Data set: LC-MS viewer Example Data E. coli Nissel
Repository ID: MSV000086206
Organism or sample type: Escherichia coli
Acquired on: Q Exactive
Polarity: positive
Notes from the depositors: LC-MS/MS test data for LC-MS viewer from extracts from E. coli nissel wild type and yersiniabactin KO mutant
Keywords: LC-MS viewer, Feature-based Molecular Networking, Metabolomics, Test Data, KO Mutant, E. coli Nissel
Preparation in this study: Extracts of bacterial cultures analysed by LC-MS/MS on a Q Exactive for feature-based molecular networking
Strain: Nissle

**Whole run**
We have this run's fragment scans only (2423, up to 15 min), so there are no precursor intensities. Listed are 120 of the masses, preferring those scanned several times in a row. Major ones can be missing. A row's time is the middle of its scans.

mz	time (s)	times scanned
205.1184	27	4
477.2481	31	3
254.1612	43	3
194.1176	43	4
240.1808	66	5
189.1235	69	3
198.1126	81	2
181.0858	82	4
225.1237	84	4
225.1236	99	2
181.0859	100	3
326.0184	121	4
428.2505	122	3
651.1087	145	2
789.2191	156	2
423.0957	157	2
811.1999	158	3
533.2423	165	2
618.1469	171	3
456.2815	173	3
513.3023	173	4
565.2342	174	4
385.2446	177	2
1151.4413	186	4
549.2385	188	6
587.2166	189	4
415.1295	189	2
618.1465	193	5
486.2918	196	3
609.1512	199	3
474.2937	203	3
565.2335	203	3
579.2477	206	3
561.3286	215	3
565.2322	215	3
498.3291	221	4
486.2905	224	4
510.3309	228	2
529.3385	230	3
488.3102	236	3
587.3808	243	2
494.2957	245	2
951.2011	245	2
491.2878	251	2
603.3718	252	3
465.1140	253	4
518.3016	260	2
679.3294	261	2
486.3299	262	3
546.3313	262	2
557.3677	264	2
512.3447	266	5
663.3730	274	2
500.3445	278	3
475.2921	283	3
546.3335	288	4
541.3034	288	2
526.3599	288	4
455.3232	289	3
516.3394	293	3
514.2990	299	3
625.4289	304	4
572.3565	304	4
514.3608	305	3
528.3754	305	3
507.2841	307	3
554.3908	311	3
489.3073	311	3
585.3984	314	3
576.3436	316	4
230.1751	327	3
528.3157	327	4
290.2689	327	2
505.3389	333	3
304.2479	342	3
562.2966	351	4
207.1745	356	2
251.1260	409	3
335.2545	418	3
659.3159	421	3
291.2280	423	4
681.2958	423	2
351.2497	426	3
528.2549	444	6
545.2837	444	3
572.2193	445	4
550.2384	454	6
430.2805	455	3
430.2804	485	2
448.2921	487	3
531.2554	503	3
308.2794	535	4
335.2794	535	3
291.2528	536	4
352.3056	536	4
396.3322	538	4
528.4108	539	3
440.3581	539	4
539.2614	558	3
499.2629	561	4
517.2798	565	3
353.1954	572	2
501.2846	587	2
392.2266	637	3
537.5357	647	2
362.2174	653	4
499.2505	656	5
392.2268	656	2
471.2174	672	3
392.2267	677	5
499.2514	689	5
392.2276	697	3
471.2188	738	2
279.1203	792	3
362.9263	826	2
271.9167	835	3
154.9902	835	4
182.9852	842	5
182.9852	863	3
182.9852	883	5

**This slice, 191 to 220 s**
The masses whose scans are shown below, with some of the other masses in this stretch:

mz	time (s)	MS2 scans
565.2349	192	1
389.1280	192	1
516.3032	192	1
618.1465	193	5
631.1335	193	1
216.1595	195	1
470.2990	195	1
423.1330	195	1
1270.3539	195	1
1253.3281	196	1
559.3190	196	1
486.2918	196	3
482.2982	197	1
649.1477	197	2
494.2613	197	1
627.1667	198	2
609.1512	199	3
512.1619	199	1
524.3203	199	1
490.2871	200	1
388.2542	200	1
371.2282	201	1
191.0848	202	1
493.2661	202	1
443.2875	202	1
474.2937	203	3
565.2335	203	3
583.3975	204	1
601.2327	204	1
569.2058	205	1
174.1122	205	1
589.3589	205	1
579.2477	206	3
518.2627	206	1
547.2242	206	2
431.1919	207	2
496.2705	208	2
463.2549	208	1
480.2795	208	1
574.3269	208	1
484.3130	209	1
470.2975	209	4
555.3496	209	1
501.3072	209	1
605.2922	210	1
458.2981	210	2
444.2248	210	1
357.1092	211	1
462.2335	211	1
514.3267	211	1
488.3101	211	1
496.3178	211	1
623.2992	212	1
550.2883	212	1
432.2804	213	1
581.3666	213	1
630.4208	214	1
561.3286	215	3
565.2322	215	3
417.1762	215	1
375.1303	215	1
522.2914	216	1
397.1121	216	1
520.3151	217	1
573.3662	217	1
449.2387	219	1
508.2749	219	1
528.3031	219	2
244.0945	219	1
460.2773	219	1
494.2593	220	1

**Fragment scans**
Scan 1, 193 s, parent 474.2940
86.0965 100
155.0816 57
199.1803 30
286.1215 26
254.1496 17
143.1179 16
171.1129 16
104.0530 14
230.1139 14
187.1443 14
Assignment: By mass alone: 171.1129 C8H15N2O2+, 155.0816 C7H11N2O2+, 143.1179 C7H15N2O+, 86.0965 C5H12N+. No formula scored well. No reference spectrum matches.

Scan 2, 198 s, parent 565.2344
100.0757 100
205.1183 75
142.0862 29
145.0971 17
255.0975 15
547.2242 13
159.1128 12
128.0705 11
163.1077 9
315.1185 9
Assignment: Neutral formula C22H36N4O13 ([M+H]+); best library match Aerobactin, SMILES CC(=O)N(O)CCCCC(NC(=O)CC(O)(CC(=O)NC(CCCCN(O)C(C)=O)C(=O)O)C(=O)O)C(=O)O.
Peak assignments: m/z 100.0757 C5H10NO+ | m/z 128.0705 C6H10NO2+ | m/z 142.0862 C7H12NO2+ | m/z 145.0971 C6H13N2O2+ | m/z 159.1128 C7H15N2O2+ | m/z 163.1077 C6H15N2O3+ | m/z 205.1183 C8H17N2O4+ | m/z 255.0975 C11H15N2O5+ | m/z 315.1185 C13H19N2O7+ | m/z 547.2242 C22H35N4O12+ (H2O lost)

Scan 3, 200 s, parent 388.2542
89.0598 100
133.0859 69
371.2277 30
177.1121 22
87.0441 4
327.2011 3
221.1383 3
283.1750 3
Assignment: C16H34O9, seen as [M+NH4]+; assigned to Octaethylene glycol, OCCOCCOCCOCCOCCOCCOCCOCCO. Class: Organooxygen compounds.
Peak assignments: m/z 89.0598 C4H9O2+ | m/z 133.0859 C6H13O3+ | m/z 177.1121 C8H17O4+ | m/z 371.2277 C16H35O9+ (NH3 lost)
Ranked candidates for C16H34O9 [M+NH4]+: Octaethylene glycol, OCCOCCOCCOCCOCCOCCOCCOCCO, p=0.92 | something else, p=0.08

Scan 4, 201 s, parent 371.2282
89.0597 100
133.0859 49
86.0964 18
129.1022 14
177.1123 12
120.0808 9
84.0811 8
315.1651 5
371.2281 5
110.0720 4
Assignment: Comes out with scan 3, and together they fit one molecule, C16H34O9, as [M+NH4]+ there and [M+H]+ here. Without that clue: By mass alone: 133.0859 C6H13O3+, 129.1022 C6H13N2O+, 120.0808 C8H10N+, 89.0597 C4H9O2+, 86.0964 C5H12N+, 84.0811 C5H10N+. Formula candidates: C17H31N4O5+ 0.40. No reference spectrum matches.

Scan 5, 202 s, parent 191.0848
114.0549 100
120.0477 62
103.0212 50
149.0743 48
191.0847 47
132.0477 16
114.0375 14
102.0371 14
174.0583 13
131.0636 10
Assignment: Composition C7H15N2O2S+; not identified further. Class: Carboxylic acids and derivatives.
Peak assignments: m/z 102.0371 C4H8NS+ (C3H7NO2 lost) | m/z 103.0212 C4H7OS+ (C3H8N2O lost) | m/z 114.0375 C5H8NS+ (C2H7NO2 lost) | m/z 114.0549 C5H8NO2+ (C2H7NS lost) | m/z 120.0477 C4H10NOS+ (C3H5NO lost) | m/z 131.0636 C5H11N2S+ (C2H4O2 lost) | m/z 132.0477 C5H10NOS+ (C2H5NO lost) | m/z 149.0743 C5H13N2OS+ (C2H2O lost) | m/z 174.0583 C7H12NO2S+ (NH3 lost) | m/z 191.0847 C7H15N2O2S+ precursor

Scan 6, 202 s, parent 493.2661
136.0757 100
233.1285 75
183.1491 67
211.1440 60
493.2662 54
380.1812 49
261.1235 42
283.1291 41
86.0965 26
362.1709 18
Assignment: C24H37N4O7+; most likely C24H36N4O7 as [M+H]+. No structure assigned. Class: Polypeptides.
Peak assignments: m/z 86.0965 C5H12N+ | m/z 136.0757 C8H10NO+ | m/z 183.1491 C10H19N2O+ | m/z 211.1440 C11H19N2O2+ | m/z 233.1285 C13H17N2O2+ | m/z 261.1235 C14H17N2O3+ | m/z 283.1291 C13H19N2O5+ | m/z 362.1709 C18H24N3O5+ (C6H13NO2 lost) | m/z 380.1812 C18H26N3O6+ (C6H11NO lost) | m/z 493.2662 C24H37N4O7+ precursor
Ranked candidates for C24H36N4O7 [M+H]+: CC(C)CC(N)C(=O)N1CCCC1C(=O)NC(Cc1ccc(O)cc1)C(=O)NC(C(=O)O)C(C)O (in silico), p=0.09 | CCC(C)C(N)C(=O)N1CCCC1C(=O)NC(Cc1ccc(O)cc1)C(=O)NC(C(=O)O)C(C)O (in silico), p=0.04 | something else, p=0.87

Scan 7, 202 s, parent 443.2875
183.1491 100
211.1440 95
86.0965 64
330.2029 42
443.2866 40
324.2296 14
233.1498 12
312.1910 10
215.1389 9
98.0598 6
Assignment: C21H39N4O6+; most likely C21H38N4O6 as [M+H]+. No structure assigned. Class: Polypeptides.
Peak assignments: m/z 86.0965 C5H12N+ | m/z 98.0598 C5H8NO+ | m/z 183.1491 C10H19N2O+ | m/z 211.1440 C11H19N2O2+ | m/z 215.1389 C10H19N2O3+ | m/z 233.1498 C10H21N2O4+ | m/z 312.1910 C15H26N3O4+ (C6H13NO2 lost) | m/z 330.2029 C15H28N3O5+ (C6H11NO lost) | m/z 443.2866 C21H39N4O6+ precursor
Ranked candidates for C21H38N4O6 [M+H]+: CC(C)CC(N)C(=O)N1CCCC1C(=O)NC(CC(C)C)C(=O)NC(C(=O)O)C(C)O (in silico), p=0.04 | CCC(C)C(N)C(=O)N1CCCC1C(=O)NC(C(=O)NC(C(=O)O)C(C)O)C(C)CC (in silico), p=0.03 | CCC(C)C(N)C(=O)N1CCCC1C(=O)NC(CC(C)C)C(=O)NC(C(=O)O)C(C)O (in silico), p=0.03 | something else, p=0.90

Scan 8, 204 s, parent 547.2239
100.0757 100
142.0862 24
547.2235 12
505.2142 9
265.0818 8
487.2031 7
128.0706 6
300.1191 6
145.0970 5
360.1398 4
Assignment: Elutes with scan 2, and the two masses fit one molecule, C22H36N4O13, as [M+H]+ there and [M+H-H2O]+ here. The ion is then C22H35N4O12+.
Peak assignments: m/z 100.0757 C5H10NO+ | m/z 128.0706 C6H10NO2+ | m/z 142.0862 C7H12NO2+ | m/z 145.0970 C6H13N2O2+ | m/z 265.0818 C12H13N2O5+ | m/z 300.1191 C12H18N3O6+ | m/z 360.1398 C14H22N3O8+ (C8H13NO4 lost) | m/z 487.2031 C20H31N4O10+ (C2H4O2 lost) | m/z 505.2142 C20H33N4O11+ (C2H2O lost) | m/z 547.2235 C22H35N4O12+ precursor

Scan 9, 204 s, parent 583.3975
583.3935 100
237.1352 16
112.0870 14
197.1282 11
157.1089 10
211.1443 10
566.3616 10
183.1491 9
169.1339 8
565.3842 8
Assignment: By mass alone: 169.1339 C9H17N2O+, 112.0870 C5H10N3+. No formula scored well. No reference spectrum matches.

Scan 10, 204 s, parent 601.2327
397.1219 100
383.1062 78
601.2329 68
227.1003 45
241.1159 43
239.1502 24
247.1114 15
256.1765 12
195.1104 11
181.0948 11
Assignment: C23H38N4NaO13+; most likely C23H38N4O13 as [M+Na]+. No structure assigned.
Peak assignments: m/z 181.0948 C7H14N2NaO2+ | m/z 195.1104 C8H16N2NaO2+ | m/z 227.1003 C8H16N2NaO4+ | m/z 239.1502 C11H19N4O2+ | m/z 241.1159 C9H18N2NaO4+ | m/z 247.1114 C18H15O+ | m/z 601.2329 C23H38N4NaO13+ precursor

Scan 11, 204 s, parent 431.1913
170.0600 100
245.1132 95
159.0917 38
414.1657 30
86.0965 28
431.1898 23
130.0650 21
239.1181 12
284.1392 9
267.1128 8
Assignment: Tentatively NC(Cc1c[nH]c2ccccc12)C(=O)N1CCCC1C(=O)NC(CCC(=O)O)C(=O)O or a related isomer (C21H26N4O6, [M+H]+).
Peak assignments: m/z 86.0965 C5H12N+ | m/z 130.0650 C9H8N+ | m/z 159.0917 C10H11N2+ | m/z 170.0600 C11H8NO+ | m/z 239.1181 C15H15N2O+ (C6H12N2O5 lost) | m/z 245.1132 C10H17N2O5+ (C11H10N2O lost) | m/z 267.1128 C16H15N2O2+ (C5H12N2O4 lost) | m/z 284.1392 C16H18N3O2+ (C5H9NO4 lost) | m/z 414.1657 C21H24N3O6+ (NH3 lost) | m/z 431.1898 C21H27N4O6+ precursor

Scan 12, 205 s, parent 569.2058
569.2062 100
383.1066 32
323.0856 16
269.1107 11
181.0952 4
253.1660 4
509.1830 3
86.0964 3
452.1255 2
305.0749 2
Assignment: Ion formula probably C22H34N4NaO12+.
Peak assignments: m/z 86.0964 C5H12N+ | m/z 181.0952 C7H14N2NaO2+ | m/z 253.1660 C12H21N4O2+ | m/z 269.1107 C10H18N2NaO5+ | m/z 305.0749 C12H14N2NaO6+ | m/z 323.0856 C12H16N2NaO7+ | m/z 383.1066 C14H20N2NaO9+ (C8H14N2O3 lost) | m/z 569.2062 C22H34N4NaO12+ precursor

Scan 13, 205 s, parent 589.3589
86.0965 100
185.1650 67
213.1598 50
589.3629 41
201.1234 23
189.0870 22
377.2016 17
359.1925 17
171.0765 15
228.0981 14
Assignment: By mass alone: 171.0765 C7H11N2O3+, 86.0965 C5H12N+. Formula candidates: C31H49N4O7+ 0.17. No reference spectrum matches.

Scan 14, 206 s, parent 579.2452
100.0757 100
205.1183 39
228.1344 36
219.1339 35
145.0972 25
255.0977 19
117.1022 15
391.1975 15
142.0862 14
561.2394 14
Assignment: By mass alone: 145.0972 C6H13N2O2+, 142.0862 C7H12NO2+, 117.1022 C5H13N2O+, 100.0757 C5H10NO+. No formula scored well. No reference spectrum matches.

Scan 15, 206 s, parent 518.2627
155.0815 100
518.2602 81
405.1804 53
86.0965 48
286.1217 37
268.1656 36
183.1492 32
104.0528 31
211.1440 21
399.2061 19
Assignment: By mass alone: 155.0815 C7H11N2O2+, 86.0965 C5H12N+. No formula scored well. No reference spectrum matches.

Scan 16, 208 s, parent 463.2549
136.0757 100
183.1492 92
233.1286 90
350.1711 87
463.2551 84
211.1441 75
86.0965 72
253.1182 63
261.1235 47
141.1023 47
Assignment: C23H35N4O6+; most likely C23H34N4O6 as [M+H]+. No structure assigned.
Peak assignments: m/z 86.0965 C5H12N+ | m/z 136.0757 C8H10NO+ | m/z 141.1023 C7H13N2O+ | m/z 183.1492 C10H19N2O+ | m/z 211.1441 C11H19N2O2+ | m/z 233.1286 C13H17N2O2+ | m/z 253.1182 C12H17N2O4+ | m/z 261.1235 C14H17N2O3+ | m/z 350.1711 C17H24N3O5+ (C6H11NO lost) | m/z 463.2551 C23H35N4O6+ precursor

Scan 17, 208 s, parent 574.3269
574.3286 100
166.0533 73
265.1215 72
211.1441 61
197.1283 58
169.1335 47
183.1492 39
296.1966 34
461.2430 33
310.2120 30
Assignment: C26H48N5O7S+; most likely C26H47N5O7S as [M+H]+. No structure assigned.
Peak assignments: m/z 166.0533 C5H12NO3S+ | m/z 169.1335 C9H17N2O+ | m/z 183.1492 C10H19N2O+ | m/z 197.1283 C10H17N2O2+ | m/z 211.1441 C11H19N2O2+ | m/z 296.1966 C15H26N3O3+ | m/z 310.2120 C16H28N3O3+ | m/z 461.2430 C20H37N4O6S+ (C6H11NO lost) | m/z 574.3286 C26H48N5O7S+ precursor

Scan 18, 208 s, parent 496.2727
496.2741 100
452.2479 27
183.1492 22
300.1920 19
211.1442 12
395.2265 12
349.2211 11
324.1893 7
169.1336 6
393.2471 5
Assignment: C21H39N5NaO7+; most likely C21H39N5O7 as [M+Na]+. No structure assigned. This ion alone may not settle the call.
Peak assignments: m/z 169.1336 C9H17N2O+ | m/z 183.1492 C10H19N2O+ | m/z 211.1442 C11H19N2O2+ | m/z 300.1920 C14H26N3O4+ (C7H13N2NaO3 lost) | m/z 393.2471 C18H34N4NaO4+ (C3H5NO3 lost) | m/z 395.2265 C17H32N4NaO5+ (C4H7NO2 lost) | m/z 452.2479 C19H35N5NaO6+ (C2H4O lost) | m/z 496.2741 C21H39N5NaO7+ precursor

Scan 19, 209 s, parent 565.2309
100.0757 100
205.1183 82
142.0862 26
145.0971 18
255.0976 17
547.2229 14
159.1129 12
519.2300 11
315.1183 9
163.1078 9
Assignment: By mass alone: 163.1078 C6H15N2O3+, 159.1129 C7H15N2O2+, 145.0971 C6H13N2O2+, 142.0862 C7H12NO2+, 100.0757 C5H10NO+. Formula candidates: C32H34N2NaO6+ 0.20; C34H33N2O6+ 0.09. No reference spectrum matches.

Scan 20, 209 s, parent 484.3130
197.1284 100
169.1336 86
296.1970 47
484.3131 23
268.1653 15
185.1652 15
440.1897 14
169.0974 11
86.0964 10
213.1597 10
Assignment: C23H42N5O6+; most likely C23H41N5O6 as [M+H]+. No structure assigned. Class: Polypeptides.
Peak assignments: m/z 86.0964 C5H12N+ | m/z 169.0974 C8H13N2O2+ | m/z 169.1336 C9H17N2O+ | m/z 185.1652 C10H21N2O+ | m/z 197.1284 C10H17N2O2+ | m/z 213.1597 C11H21N2O2+ | m/z 268.1653 C13H22N3O3+ | m/z 296.1970 C15H26N3O3+ (C8H16N2O3 lost) | m/z 484.3131 C23H42N5O6+ precursor

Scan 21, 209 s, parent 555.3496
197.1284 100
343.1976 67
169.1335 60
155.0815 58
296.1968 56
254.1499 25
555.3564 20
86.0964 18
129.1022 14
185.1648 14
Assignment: By mass alone: 169.1335 C9H17N2O+, 155.0815 C7H11N2O2+, 129.1022 C6H13N2O+, 86.0964 C5H12N+. Formula candidates: C26H47N6O7+ 0.16. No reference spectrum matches.

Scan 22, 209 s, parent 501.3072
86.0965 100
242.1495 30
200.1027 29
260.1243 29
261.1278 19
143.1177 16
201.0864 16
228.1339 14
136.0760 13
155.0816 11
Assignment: By mass alone: 155.0816 C7H11N2O2+, 143.1177 C7H15N2O+, 136.0760 C8H10NO+, 86.0965 C5H12N+. Formula candidates: C27H41N4O5+ 0.23. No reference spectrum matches.

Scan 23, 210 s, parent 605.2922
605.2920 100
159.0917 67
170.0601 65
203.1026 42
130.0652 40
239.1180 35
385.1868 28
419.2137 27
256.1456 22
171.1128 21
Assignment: C28H41N6O9+; most likely C28H40N6O9 as [M+H]+. No structure assigned.
Peak assignments: m/z 130.0652 C9H8N+ | m/z 159.0917 C10H11N2+ | m/z 170.0601 C11H8NO+ | m/z 171.1128 C8H15N2O2+ | m/z 203.1026 C8H15N2O4+ | m/z 239.1180 C15H15N2O+ | m/z 419.2137 C17H31N4O8+ (C11H10N2O lost) | m/z 605.2920 C28H41N6O9+ precursor
Ranked candidates for C28H40N6O9 [M+H]+: CC(O)C(NC(=O)C(NC(=O)C(NC(=O)C1CCCN1C(=O)C(N)Cc1c[nH]c2ccccc12)C(C)O)C(C)O)C(=O)O (in silico), p=0.21 | something else, p=0.79

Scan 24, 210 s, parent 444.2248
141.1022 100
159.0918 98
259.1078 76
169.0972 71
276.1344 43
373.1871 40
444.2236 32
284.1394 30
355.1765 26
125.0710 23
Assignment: C22H30N5O5+; most likely C22H29N5O5 as [M+H]+. No structure assigned. Class: Polypeptides.
Peak assignments: m/z 125.0710 C6H9N2O+ | m/z 141.1022 C7H13N2O+ | m/z 159.0918 C10H11N2+ | m/z 169.0972 C8H13N2O2+ | m/z 259.1078 C14H15N2O3+ (C8H15N3O2 lost) | m/z 276.1344 C14H18N3O3+ (C8H12N2O2 lost) | m/z 284.1394 C16H18N3O2+ (C6H12N2O3 lost) | m/z 355.1765 C19H23N4O3+ (C3H7NO2 lost) | m/z 373.1871 C19H25N4O4+ (C3H5NO lost) | m/z 444.2236 C22H30N5O5+ precursor
Ranked candidates for C22H29N5O5 [M+H]+: CC(N)C(=O)N1CCCC1C(=O)NC(Cc1c[nH]c2ccccc12)C(=O)NC(C)C(=O)O (in silico), p=0.21 | something else, p=0.79

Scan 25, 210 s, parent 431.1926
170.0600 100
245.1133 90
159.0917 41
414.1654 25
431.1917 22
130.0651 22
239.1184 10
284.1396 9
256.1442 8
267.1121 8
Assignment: Tentatively NC(Cc1c[nH]c2ccccc12)C(=O)N1CCCC1C(=O)NC(CCC(=O)O)C(=O)O or a related isomer (C21H26N4O6, [M+H]+).
Peak assignments: m/z 130.0651 C9H8N+ | m/z 159.0917 C10H11N2+ | m/z 170.0600 C11H8NO+ | m/z 239.1184 C15H15N2O+ (C6H12N2O5 lost) | m/z 245.1133 C10H17N2O5+ (C11H10N2O lost) | m/z 256.1442 C15H18N3O+ (C6H9NO5 lost) | m/z 267.1121 C16H15N2O2+ (C5H12N2O4 lost) | m/z 284.1396 C16H18N3O2+ (C5H9NO4 lost) | m/z 414.1654 C21H24N3O6+ (NH3 lost) | m/z 431.1917 C21H27N4O6+ precursor

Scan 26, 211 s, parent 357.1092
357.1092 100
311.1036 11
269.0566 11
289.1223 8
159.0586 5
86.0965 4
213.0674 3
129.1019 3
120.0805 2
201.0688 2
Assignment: Losses from the precursor: CH2O2 to 311.1036. By mass alone: 120.0805 C8H10N+, 86.0965 C5H12N+. No formula scored well. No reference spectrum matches.

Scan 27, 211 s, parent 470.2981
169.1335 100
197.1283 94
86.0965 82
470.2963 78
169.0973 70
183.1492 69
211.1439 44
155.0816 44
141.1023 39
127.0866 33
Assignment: C22H40N5O6+; most likely C22H39N5O6 as [M+H]+. No structure assigned.
Peak assignments: m/z 86.0965 C5H12N+ | m/z 127.0866 C6H11N2O+ | m/z 141.1023 C7H13N2O+ | m/z 155.0816 C7H11N2O2+ | m/z 169.0973 C8H13N2O2+ | m/z 169.1335 C9H17N2O+ | m/z 183.1492 C10H19N2O+ | m/z 197.1283 C10H17N2O2+ | m/z 211.1439 C11H19N2O2+ | m/z 470.2963 C22H40N5O6+ precursor

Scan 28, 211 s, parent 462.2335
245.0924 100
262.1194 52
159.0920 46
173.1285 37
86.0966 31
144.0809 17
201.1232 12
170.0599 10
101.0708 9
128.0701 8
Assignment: C22H32N5O6+; most likely C22H31N5O6 as [M+H]+. No structure assigned. Class: Polypeptides.
Peak assignments: m/z 86.0966 C5H12N+ | m/z 101.0708 C4H9N2O+ | m/z 128.0701 C6H10NO2+ | m/z 144.0809 C10H10N+ | m/z 159.0920 C10H11N2+ | m/z 170.0599 C11H8NO+ | m/z 173.1285 C8H17N2O2+ | m/z 201.1232 C9H17N2O3+ | m/z 245.0924 C13H13N2O3+ | m/z 262.1194 C13H16N3O3+

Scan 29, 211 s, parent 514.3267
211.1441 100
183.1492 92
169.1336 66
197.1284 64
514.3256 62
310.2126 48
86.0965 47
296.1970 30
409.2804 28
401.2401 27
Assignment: By mass alone: 169.1336 C9H17N2O+, 86.0965 C5H12N+. Formula candidates: C29H44N3O5+ 0.10. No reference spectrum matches.

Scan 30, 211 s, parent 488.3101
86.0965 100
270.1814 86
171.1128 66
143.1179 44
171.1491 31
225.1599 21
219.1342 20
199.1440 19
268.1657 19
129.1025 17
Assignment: By mass alone: 171.1128 C8H15N2O2+, 143.1179 C7H15N2O+, 129.1025 C6H13N2O+, 86.0965 C5H12N+. No formula scored well. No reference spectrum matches.

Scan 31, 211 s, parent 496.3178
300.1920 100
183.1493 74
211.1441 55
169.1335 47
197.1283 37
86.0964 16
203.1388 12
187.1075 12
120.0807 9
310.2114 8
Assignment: By mass alone: 169.1335 C9H17N2O+, 120.0807 C8H10N+, 86.0964 C5H12N+. Formula candidates: C29H42N3O4+ 0.21. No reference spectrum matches.

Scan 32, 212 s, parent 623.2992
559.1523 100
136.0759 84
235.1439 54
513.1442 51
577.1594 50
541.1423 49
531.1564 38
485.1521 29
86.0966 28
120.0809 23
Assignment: By mass alone: 136.0759 C8H10NO+, 120.0809 C8H10N+, 86.0966 C5H12N+. No formula scored well. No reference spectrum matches.

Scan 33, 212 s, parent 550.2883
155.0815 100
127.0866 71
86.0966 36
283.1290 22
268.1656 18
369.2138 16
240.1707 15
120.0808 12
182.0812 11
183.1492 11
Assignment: C26H40N5O8+; most likely C26H39N5O8 as [M+H]+. No structure assigned. Class: Polypeptides.
Peak assignments: m/z 86.0966 C5H12N+ | m/z 120.0808 C8H10N+ | m/z 127.0866 C6H11N2O+ | m/z 155.0815 C7H11N2O2+ | m/z 182.0812 C9H12NO3+ | m/z 183.1492 C10H19N2O+ | m/z 240.1707 C12H22N3O2+ | m/z 268.1656 C13H22N3O3+ | m/z 283.1290 C13H19N2O5+ | m/z 369.2138 C17H29N4O5+ (C9H11NO3 lost)

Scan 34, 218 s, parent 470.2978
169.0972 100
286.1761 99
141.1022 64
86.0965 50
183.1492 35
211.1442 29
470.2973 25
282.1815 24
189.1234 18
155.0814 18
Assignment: C22H40N5O6+; most likely C22H39N5O6 as [M+H]+. No structure assigned. Class: Polypeptides.
Peak assignments: m/z 86.0965 C5H12N+ | m/z 141.1022 C7H13N2O+ | m/z 155.0814 C7H11N2O2+ | m/z 169.0972 C8H13N2O2+ | m/z 183.1492 C10H19N2O+ | m/z 189.1234 C8H17N2O3+ | m/z 211.1442 C11H19N2O2+ | m/z 282.1815 C14H24N3O3+ (C8H16N2O3 lost) | m/z 286.1761 C13H24N3O4+ (C9H16N2O2 lost) | m/z 470.2973 C22H40N5O6+ precursor

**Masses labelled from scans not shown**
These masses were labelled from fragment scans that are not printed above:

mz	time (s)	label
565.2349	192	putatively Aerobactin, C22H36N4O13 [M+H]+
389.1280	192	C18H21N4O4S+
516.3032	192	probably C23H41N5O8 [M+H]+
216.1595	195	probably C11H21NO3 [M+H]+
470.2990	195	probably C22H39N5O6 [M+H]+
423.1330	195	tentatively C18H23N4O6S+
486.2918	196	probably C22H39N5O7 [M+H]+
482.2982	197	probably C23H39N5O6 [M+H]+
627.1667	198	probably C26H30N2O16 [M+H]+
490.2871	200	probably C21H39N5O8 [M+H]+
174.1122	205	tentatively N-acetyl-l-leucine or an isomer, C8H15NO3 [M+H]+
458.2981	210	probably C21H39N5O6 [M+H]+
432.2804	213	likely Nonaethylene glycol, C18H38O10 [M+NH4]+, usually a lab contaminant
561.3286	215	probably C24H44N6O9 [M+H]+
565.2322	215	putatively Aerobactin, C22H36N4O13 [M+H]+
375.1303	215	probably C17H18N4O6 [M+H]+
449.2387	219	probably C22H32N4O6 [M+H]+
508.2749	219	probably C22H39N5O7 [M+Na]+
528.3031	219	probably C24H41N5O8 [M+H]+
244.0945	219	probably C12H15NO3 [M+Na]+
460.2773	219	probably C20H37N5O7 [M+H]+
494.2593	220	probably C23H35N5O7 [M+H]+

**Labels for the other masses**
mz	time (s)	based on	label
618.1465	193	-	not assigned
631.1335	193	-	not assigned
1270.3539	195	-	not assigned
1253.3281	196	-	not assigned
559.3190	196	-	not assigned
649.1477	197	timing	probably [M+Na]+ of the molecule that gives 627.1667 (C26H30N2O16)
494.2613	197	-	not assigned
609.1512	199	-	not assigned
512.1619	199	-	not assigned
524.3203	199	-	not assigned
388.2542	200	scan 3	Octaethylene glycol, C16H34O9 [M+NH4]+, usually a lab contaminant
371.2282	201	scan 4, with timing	probably [M+H]+ of the molecule that gives 388.2542 (Octaethylene glycol), usually a lab contaminant
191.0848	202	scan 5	C7H15N2O2S+
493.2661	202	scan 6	probably C24H36N4O7 [M+H]+
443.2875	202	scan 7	probably C21H38N4O6 [M+H]+
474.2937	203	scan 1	not assigned
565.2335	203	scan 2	putatively Aerobactin, C22H36N4O13 [M+H]+
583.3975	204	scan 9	not assigned
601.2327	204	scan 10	probably C23H38N4O13 [M+Na]+
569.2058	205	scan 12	tentatively C22H34N4NaO12+
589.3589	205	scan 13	not assigned
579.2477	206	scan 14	not assigned
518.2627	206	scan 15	not assigned
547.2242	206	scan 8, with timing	probably [M+H-H2O]+ of the molecule that gives 565.2335 (putatively Aerobactin)
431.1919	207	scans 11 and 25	tentatively NC(Cc1c[nH]c2ccccc12)C(=O)N1CCCC1C(=O)NC(CCC(=O)O)C(=O)O or an isomer, C21H26N4O6 [M+H]+
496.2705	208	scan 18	probably C21H39N5O7 [M+Na]+
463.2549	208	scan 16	probably C23H34N4O6 [M+H]+
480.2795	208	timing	probably [M+NH4]+ of the molecule that gives 463.2549 (C23H34N4O6)
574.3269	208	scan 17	probably C26H47N5O7S [M+H]+
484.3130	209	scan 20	probably C23H41N5O6 [M+H]+
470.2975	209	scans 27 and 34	probably C22H39N5O6 [M+H]+
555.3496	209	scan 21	not assigned
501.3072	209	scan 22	not assigned
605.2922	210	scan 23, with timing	probably C28H40N6O9 [M+H]+, though it may just be [M+2Na-H]+ of the molecule that gives 561.3286 (C24H44N6O9)
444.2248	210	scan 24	probably C22H29N5O5 [M+H]+
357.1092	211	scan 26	not assigned
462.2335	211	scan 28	probably C22H31N5O6 [M+H]+
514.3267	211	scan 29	not assigned
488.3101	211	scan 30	not assigned
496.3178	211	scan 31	not assigned
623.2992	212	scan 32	not assigned
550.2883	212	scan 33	probably C26H39N5O8 [M+H]+
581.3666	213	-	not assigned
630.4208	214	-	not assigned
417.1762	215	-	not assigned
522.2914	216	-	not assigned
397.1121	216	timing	probably [M+Na]+ of the molecule that gives 375.1303 (C17H18N4O6)
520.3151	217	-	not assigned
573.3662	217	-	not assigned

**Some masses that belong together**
- At 198 s, 2 masses probably come from one molecule, C26H30N2O16: 627.1667 [M+H]+ and 649.1477 [M+Na]+.
- At 200 s, 2 masses probably come from one molecule, Octaethylene glycol (C16H34O9), usually a lab contaminant: 388.2542 [M+NH4]+ and 371.2282 [M+H]+.
- At 203 s, 2 masses probably come from one molecule, putatively Aerobactin (C22H36N4O13): 565.2335 [M+H]+ and 547.2242 [M+H-H2O]+.
- At 208 s, 2 masses probably come from one molecule, C23H34N4O6: 463.2549 [M+H]+ and 480.2795 [M+NH4]+.
- At 215 s, 2 masses probably come from one molecule, C17H18N4O6: 375.1303 [M+H]+ and 397.1121 [M+Na]+.